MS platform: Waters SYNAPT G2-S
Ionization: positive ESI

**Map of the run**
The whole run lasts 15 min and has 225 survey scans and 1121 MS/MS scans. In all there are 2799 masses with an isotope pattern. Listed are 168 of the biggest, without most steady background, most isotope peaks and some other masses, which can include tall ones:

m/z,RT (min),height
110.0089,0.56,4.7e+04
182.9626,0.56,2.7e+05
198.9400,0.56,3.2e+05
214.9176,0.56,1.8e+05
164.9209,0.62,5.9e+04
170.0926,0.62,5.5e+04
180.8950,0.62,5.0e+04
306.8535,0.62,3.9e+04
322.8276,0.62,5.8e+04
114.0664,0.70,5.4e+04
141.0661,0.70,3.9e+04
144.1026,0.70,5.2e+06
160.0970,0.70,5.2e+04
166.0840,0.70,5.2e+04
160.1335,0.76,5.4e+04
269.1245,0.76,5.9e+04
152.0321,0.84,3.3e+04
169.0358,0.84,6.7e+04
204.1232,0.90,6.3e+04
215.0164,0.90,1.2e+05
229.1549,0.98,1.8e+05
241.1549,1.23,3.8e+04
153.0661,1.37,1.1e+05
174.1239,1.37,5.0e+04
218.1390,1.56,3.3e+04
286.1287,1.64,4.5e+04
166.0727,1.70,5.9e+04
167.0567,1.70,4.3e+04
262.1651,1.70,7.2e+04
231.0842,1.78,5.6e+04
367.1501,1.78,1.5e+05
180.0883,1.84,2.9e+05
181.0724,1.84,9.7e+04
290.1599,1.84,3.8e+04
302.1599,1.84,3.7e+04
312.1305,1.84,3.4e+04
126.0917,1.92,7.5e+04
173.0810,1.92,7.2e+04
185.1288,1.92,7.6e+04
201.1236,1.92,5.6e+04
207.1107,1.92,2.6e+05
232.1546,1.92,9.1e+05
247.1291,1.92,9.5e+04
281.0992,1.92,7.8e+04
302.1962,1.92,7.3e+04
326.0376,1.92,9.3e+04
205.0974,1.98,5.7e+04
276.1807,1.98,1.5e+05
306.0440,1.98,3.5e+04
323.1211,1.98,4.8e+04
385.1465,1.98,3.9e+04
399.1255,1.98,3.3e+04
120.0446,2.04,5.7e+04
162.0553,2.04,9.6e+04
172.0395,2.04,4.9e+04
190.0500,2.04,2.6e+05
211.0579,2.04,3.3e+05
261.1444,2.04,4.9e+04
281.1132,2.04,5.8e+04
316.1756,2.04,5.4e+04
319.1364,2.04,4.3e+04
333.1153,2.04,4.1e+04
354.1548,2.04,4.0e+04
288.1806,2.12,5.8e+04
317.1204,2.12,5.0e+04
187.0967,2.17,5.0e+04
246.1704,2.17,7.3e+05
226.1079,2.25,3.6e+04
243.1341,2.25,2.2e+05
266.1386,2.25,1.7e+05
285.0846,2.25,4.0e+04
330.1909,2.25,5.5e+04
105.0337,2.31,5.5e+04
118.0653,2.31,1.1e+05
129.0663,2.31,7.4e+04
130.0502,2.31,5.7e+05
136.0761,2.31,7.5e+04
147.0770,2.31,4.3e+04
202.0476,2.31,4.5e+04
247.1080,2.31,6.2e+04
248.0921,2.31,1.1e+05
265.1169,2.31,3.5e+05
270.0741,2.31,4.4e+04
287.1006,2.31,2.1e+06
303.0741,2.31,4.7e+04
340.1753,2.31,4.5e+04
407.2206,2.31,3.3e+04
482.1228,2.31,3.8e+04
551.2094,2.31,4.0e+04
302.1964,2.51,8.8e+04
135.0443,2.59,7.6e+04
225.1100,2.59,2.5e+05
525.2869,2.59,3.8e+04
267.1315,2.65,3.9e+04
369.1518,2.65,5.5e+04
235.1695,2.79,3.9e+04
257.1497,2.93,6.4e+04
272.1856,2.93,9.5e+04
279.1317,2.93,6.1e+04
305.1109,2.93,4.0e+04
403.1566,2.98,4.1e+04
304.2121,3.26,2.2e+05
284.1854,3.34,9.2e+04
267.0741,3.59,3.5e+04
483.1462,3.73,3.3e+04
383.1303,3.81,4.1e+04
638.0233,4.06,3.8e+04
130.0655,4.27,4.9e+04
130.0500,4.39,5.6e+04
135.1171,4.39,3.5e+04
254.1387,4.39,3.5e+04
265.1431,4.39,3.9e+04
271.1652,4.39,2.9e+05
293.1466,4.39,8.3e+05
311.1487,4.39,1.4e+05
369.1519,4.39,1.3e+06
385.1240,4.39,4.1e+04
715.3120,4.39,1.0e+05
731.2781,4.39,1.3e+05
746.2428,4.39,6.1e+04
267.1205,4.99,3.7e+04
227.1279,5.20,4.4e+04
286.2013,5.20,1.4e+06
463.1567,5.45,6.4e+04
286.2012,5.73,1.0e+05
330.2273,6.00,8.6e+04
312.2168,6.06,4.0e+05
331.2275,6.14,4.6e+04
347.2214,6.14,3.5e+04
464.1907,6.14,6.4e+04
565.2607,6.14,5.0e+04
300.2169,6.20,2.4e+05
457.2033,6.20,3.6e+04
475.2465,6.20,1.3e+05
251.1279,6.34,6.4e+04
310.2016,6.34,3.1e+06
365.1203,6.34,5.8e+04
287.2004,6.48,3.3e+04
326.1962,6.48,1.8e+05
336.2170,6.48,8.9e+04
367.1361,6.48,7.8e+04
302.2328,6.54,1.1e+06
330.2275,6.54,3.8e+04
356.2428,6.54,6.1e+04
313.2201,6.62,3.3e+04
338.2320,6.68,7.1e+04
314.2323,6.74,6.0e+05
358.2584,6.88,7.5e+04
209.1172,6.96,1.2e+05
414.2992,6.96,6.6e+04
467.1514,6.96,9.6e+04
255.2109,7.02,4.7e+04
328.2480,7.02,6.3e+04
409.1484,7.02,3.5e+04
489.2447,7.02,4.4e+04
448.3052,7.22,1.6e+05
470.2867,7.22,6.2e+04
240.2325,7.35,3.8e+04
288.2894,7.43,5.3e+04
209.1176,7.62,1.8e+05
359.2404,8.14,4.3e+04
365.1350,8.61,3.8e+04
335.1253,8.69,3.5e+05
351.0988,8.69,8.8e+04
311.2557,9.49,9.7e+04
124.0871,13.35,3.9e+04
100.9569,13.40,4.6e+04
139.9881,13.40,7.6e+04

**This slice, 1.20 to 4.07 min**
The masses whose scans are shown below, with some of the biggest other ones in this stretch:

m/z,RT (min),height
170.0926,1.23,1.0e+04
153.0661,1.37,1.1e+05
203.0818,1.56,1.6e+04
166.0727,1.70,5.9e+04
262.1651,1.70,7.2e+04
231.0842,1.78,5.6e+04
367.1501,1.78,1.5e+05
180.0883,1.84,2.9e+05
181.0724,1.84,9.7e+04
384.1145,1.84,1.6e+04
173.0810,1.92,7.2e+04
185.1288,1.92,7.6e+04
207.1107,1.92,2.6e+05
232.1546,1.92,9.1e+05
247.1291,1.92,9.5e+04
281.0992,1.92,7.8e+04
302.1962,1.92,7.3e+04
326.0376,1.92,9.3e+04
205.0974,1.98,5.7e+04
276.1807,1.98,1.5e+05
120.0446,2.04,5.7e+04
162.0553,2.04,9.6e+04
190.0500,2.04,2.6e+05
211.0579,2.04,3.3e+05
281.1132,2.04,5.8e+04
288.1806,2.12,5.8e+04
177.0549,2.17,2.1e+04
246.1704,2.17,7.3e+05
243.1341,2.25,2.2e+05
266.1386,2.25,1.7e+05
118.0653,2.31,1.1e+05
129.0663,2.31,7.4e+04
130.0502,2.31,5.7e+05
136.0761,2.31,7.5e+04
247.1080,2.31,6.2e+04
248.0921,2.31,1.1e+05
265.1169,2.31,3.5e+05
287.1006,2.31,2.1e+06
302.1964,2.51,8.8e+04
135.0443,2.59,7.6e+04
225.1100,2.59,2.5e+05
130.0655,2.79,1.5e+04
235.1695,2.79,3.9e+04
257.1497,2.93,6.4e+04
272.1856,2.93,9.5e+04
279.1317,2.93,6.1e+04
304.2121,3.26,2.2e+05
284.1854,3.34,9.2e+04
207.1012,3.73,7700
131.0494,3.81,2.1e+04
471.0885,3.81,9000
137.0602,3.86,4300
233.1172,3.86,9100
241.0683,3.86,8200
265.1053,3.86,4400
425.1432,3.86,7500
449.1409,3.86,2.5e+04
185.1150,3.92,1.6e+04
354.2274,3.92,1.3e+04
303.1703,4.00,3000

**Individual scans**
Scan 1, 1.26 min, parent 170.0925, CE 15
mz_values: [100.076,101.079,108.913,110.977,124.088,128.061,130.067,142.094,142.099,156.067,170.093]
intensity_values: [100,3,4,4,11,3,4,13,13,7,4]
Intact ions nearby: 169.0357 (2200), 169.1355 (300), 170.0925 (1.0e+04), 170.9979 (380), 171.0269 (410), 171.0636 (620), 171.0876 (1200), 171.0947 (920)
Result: Likely formula C7H11N3O2 ([M+H]+, ion C7H12N3O2+). Estimated probability 0.94.
Structure candidates for C7H11N3O2 [M+H]+, most likely first:
- c1nc(CN2CCOCC2)no1 (in silico): 0.08
- 1-(1,2,4-oxadiazol-3-ylmethyl)pyrrolidin-3-ol, OC1CCN(Cc2ncon2)C1: 0.05
- something else: 0.87

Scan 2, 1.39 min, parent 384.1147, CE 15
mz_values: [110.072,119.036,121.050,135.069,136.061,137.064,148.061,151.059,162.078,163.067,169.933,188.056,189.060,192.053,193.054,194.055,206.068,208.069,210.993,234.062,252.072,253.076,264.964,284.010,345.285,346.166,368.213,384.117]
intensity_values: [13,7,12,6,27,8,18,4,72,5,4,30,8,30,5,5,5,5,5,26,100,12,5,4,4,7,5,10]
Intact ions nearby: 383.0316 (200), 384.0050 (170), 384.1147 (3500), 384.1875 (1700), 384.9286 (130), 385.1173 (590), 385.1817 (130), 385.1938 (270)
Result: [M+H]+ of C14H17N5O8. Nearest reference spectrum S-N6-succinyladenosine, O=C(O)CC(Nc1ncnc2c1ncn2C1OC(CO)C(O)C1O)C(=O)O; the fit is partial, so an isomer is as likely.

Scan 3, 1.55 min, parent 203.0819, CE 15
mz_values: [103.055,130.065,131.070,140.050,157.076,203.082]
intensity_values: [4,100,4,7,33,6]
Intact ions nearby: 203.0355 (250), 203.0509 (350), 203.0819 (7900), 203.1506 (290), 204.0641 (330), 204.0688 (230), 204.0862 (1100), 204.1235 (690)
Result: Likely formula C11H10N2O2 ([M+H]+, ion C11H11N2O2+). Estimated probability 0.89.
Structure candidates for C11H10N2O2 [M+H]+, most likely first:
- Imino-tryptophan, N=C(Cc1c[nH]c2ccccc12)C(=O)O: 0.10
- 2-(1H-1,4-benzodiazepin-3-yl)acetic acid, O=C(O)CC1=CNc2ccccc2C=N1: 0.03
- something else: 0.87

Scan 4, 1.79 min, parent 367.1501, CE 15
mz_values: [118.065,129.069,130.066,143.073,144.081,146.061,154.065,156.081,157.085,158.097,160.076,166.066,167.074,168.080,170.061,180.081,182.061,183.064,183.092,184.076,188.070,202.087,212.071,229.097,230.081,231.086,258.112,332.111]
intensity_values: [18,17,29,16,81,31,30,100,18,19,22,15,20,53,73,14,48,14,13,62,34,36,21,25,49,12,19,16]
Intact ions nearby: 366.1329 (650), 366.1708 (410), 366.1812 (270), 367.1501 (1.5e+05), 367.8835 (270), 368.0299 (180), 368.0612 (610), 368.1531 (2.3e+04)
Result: C17H22N2O7, [M+H]+: 1-beta-D-Glucopyranosyl-L-tryptophan or an isomer (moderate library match). C(O)C1OC(n2cc(CC(N)C(=O)O)c3ccccc32)C(O)C(O)C1O

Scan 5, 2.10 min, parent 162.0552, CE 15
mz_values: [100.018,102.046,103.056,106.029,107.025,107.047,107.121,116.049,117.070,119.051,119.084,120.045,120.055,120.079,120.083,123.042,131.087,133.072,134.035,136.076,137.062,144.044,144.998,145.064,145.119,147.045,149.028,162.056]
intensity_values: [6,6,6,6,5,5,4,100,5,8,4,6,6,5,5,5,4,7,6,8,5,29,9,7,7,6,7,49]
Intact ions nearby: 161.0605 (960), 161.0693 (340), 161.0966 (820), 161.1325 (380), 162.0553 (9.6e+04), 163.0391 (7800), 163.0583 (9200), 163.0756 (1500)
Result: Likely formula C9H7NO2 ([M+H]+, ion C9H8NO2+). Estimated probability 0.90.
Structure candidates for C9H7NO2 [M+H]+, most likely first:
- Quinoline-4,8-diol, Oc1ccnc2c(O)cccc12: 0.07
- 2-(2-isocyanophenyl)acetic acid, [C-]#[N+]c1ccccc1CC(=O)O: 0.04
- quinoline-2,6-diol, Oc1ccc2nc(O)ccc2c1: 0.04
- something else: 0.85

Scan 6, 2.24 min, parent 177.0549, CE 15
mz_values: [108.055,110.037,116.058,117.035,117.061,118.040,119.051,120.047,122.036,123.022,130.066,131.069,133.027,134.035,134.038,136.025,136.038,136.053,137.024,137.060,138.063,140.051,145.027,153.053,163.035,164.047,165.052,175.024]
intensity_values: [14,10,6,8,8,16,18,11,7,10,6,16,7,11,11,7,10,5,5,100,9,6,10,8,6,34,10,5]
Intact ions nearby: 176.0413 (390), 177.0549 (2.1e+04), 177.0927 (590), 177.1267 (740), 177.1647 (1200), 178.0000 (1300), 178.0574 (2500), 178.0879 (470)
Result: The ion is C10H9O3+. Estimated probability 0.98.

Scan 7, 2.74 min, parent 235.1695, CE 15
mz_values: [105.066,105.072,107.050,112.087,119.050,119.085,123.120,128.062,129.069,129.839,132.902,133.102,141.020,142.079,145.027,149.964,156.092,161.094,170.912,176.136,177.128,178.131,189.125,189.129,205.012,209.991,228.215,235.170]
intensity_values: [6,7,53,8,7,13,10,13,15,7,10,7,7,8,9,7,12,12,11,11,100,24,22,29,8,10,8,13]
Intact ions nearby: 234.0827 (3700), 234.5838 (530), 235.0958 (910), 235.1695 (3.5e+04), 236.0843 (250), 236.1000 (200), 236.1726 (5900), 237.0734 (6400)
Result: The ion is C15H23O2+. Estimated probability 0.93.

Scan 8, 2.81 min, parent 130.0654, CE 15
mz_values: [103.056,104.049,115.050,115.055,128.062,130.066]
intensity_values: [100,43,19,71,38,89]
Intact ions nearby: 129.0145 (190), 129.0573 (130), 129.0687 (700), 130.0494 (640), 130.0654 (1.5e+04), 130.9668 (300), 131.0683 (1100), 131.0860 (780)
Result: Likely formula C9H7N ([M+H]+, ion C9H8N+). Estimated probability 0.93.
Structure candidates for C9H7N [M+H]+, most likely first:
- Isoquinoline, c1ccc2cnccc2c1: 0.48
- tricyclo[3.3.0.02,8]octa-3,6-diene-3-carbonitrile, N#CC1=CC2C=CC3C1C23: 0.08
- tricyclo[3.3.0.02,8]octa-3,6-diene-4-carbonitrile, N#CC1=CC2C3C=CC1C32: 0.05
- something else: 0.39

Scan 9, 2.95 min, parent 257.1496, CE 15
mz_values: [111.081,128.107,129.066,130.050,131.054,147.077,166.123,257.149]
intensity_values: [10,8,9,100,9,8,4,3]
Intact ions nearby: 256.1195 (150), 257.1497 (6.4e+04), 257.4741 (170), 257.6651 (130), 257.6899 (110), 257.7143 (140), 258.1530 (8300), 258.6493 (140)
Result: Likely formula C12H20N2O4 ([M+H]+, ion C12H21N2O4+). Estimated probability 0.94.
Structure candidates for C12H20N2O4 [M+H]+, most likely first:
- C=CCCCCC(=O)NC(CCC(N)=O)C(=O)O (in silico): 0.08
- N(2)-[(2E)-3-methylhex-2-enoyl]-glutamine, CCCC(C)=CC(=O)NC(CCC(N)=O)C(=O)O: 0.03
- something else: 0.89

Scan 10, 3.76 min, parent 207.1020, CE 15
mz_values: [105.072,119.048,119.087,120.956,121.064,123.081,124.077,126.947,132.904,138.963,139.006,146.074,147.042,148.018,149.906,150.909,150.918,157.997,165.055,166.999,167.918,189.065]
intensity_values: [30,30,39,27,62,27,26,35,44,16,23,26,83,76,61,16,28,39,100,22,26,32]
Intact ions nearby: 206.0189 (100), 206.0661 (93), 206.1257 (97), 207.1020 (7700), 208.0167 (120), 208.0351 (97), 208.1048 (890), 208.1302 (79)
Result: Losses from the precursor: C3H6 to 165.055. The ion is C12H15O3+. This scan alone may not settle the call. Some main peaks are unassigned, so the spectrum may be mixed.

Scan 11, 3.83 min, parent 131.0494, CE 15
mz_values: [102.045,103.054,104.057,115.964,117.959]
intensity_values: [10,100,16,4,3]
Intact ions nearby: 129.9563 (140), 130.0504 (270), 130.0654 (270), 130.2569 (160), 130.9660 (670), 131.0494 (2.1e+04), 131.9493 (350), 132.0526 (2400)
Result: Losses from the precursor: CO to 103.054. The ion is C9H7O+. This scan alone may not settle the call. Estimated probability 0.98.

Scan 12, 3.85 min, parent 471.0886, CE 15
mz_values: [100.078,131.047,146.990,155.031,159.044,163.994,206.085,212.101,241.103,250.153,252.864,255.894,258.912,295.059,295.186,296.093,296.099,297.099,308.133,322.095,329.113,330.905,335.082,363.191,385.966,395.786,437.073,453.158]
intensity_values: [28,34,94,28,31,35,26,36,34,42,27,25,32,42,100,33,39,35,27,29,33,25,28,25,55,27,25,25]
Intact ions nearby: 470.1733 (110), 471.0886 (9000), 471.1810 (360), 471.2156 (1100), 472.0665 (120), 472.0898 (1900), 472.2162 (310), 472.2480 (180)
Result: Losses from the precursor: C6H8O6 to 295.059. Best ion formula, uncertain: C21H20NaO11+. This scan alone may not settle the call. Some main peaks are unassigned, so the spectrum may be mixed.

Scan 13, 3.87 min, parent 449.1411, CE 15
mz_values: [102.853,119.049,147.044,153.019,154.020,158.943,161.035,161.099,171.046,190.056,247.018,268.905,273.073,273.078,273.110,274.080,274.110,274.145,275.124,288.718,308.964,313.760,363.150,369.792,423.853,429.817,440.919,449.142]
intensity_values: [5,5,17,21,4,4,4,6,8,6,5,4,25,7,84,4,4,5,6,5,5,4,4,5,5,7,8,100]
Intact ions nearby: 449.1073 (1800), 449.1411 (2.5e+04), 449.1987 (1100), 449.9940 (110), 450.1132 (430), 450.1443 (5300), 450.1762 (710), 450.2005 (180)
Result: Losses from the precursor: C6H8O6 to 273.110. Likely formula C20H26O10 ([M+Na]+, ion C20H26NaO10+). This scan alone may not settle the call. Estimated probability 0.74.

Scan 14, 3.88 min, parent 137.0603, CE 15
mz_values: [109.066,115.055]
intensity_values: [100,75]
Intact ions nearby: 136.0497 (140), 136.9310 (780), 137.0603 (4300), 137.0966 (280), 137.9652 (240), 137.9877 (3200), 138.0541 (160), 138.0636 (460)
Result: Losses from the precursor: CO to 109.066. The ion is C8H9O2+. Possibly formed in the source. Estimated probability 0.94.

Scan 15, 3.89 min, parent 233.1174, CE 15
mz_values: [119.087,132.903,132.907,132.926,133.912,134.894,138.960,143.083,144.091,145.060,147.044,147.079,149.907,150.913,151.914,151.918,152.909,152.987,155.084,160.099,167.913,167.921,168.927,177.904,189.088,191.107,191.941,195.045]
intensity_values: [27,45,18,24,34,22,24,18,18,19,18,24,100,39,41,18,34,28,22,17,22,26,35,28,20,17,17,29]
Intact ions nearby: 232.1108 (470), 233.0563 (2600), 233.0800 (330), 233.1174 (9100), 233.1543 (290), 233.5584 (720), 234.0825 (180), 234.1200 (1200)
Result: Losses from the precursor: C2H2O to 191.107. Best ion formula, uncertain: C14H17O3+. This scan alone may not settle the call. Some main peaks are unassigned, so the spectrum may be mixed.

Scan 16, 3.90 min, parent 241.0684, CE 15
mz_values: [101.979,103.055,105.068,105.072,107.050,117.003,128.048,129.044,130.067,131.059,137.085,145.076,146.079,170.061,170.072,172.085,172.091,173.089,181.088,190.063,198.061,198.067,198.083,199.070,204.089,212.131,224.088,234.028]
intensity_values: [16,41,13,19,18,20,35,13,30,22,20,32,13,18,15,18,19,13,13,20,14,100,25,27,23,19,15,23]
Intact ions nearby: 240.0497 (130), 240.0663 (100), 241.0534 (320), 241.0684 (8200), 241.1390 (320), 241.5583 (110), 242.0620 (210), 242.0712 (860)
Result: Best ion formula, uncertain: C9H14NaO6+. The call may need more than this one scan. Some main peaks are unassigned, so the spectrum may be mixed.

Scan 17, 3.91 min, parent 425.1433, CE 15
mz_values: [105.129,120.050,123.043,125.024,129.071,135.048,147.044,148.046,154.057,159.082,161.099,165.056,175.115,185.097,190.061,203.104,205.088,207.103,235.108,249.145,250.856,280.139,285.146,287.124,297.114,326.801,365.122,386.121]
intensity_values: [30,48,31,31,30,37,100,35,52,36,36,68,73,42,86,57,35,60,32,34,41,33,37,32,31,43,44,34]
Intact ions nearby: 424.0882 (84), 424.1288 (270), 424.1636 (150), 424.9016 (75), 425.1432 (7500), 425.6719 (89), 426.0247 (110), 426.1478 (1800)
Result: Losses from the precursor: C2H4O2 to 365.122. Best ion formula, uncertain: C20H25O10+. This scan alone may not settle the call. Some main peaks are unassigned, so the spectrum may be mixed.

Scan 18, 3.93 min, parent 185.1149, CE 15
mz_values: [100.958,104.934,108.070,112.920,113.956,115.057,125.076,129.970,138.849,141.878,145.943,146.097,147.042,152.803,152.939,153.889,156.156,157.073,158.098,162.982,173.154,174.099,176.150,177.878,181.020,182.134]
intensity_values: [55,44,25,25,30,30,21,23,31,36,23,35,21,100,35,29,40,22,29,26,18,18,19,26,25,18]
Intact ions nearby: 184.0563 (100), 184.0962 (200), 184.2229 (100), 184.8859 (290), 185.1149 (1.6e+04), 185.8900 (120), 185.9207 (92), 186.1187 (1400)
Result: No confident formula. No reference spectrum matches.

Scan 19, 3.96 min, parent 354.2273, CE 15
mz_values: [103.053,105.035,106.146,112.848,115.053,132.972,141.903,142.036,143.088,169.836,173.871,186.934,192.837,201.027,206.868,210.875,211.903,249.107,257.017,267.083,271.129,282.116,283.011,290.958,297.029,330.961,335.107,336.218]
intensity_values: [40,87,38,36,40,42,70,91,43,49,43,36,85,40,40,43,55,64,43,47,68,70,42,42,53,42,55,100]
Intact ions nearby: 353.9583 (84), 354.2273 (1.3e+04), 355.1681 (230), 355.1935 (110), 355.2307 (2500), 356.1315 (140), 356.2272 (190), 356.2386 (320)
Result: Losses from the precursor: H2O to 336.218. Best ion formula, uncertain: C19H32NO5+. Some main peaks are unassigned, so the spectrum may be mixed.

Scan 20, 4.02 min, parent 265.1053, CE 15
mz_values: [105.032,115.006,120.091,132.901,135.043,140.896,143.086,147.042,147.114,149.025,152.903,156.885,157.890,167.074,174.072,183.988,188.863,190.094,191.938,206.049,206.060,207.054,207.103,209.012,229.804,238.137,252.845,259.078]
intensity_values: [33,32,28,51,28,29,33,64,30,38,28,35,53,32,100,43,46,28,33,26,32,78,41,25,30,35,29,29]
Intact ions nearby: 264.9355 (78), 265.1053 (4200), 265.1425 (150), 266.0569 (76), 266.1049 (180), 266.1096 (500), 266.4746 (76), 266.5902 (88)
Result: Best ion formula, uncertain: C14H17O5+. This ion alone may not settle the call. Some main peaks are unassigned, so the spectrum may be mixed.

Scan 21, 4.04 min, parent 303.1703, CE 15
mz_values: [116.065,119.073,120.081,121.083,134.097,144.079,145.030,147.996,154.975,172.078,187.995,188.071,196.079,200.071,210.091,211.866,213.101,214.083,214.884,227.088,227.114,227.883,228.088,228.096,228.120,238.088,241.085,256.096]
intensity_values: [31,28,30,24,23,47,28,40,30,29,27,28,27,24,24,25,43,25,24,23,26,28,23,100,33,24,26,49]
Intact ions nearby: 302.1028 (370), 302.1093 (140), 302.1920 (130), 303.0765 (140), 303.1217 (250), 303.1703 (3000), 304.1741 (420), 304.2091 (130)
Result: Best ion formula, uncertain: C17H23N2O3+. This scan alone may not settle the call. Some main peaks are unassigned, so the spectrum may be mixed.

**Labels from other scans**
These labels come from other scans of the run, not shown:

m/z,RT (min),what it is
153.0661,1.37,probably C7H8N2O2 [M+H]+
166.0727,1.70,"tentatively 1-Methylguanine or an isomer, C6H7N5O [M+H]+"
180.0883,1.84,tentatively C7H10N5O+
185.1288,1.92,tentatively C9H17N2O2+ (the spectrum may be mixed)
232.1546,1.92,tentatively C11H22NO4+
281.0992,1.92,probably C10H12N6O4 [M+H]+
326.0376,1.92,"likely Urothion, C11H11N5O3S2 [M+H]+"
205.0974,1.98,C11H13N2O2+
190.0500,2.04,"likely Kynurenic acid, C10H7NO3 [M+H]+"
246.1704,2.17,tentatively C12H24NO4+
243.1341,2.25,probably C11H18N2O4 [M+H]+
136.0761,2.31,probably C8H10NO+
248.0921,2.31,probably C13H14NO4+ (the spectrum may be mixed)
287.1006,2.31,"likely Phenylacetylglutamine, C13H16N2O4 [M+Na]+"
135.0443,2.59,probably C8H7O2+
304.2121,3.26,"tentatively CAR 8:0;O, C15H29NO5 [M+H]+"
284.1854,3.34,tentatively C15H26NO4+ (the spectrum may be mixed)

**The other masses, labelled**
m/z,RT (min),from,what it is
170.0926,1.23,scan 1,probably C7H11N3O2 [M+H]+
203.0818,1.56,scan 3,probably C11H10N2O2 [M+H]+
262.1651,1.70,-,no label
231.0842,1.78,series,"probably an ethoxylated polymer, in a series with steps of C2H4O"
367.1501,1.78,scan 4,"tentatively 1-beta-D-Glucopyranosyl-L-tryptophan or an isomer, C17H22N2O7 [M+H]+"
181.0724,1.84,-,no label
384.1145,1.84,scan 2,"tentatively S-N6-succinyladenosine or an isomer, C14H17N5O8 [M+H]+"
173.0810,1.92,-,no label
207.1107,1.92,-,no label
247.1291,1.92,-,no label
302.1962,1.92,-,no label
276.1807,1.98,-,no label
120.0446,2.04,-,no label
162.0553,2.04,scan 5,probably C9H7NO2 [M+H]+
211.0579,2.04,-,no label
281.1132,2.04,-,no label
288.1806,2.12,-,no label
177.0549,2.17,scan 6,C10H9O3+
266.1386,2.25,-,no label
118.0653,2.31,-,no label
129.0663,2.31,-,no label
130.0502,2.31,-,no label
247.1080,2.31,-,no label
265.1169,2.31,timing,probably [M+H]+ of the molecule that gives 287.1006 (likely Phenylacetylglutamine)
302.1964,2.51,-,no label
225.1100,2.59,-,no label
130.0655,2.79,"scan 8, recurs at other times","probably C9H7N [M+H]+ (perhaps background, or a peak's tail)"
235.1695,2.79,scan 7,C15H23O2+
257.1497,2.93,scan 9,probably C12H20N2O4 [M+H]+
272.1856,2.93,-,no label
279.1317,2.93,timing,probably [M+Na]+ of the molecule that gives 257.1497 (C12H20N2O4)
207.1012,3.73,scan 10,probably C12H15O3+ (the spectrum may be mixed)
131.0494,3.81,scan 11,probably C9H7O+
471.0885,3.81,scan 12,tentatively C21H20NaO11+ (the spectrum may be mixed)
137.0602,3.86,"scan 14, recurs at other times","probably C8H9O2+ (perhaps background, or a peak's tail)"
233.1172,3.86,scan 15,tentatively C14H17O3+ (the spectrum may be mixed)
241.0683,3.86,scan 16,tentatively C9H14NaO6+ (the spectrum may be mixed)
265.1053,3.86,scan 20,tentatively C14H17O5+ (the spectrum may be mixed)
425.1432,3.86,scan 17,tentatively C20H25O10+ (the spectrum may be mixed)
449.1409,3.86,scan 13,probably C20H26O10 [M+Na]+
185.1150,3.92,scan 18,no label
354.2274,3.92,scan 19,tentatively C19H32NO5+ (the spectrum may be mixed)
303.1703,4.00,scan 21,tentatively C17H23N2O3+ (the spectrum may be mixed)

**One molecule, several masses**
- At 2.31 min, 2 masses probably come from one molecule, likely Phenylacetylglutamine (C13H16N2O4): 287.1006 [M+Na]+ and 265.1169 [M+H]+.
- At 2.93 min, 2 masses probably come from one molecule, C12H20N2O4: 257.1497 [M+H]+ and 279.1317 [M+Na]+.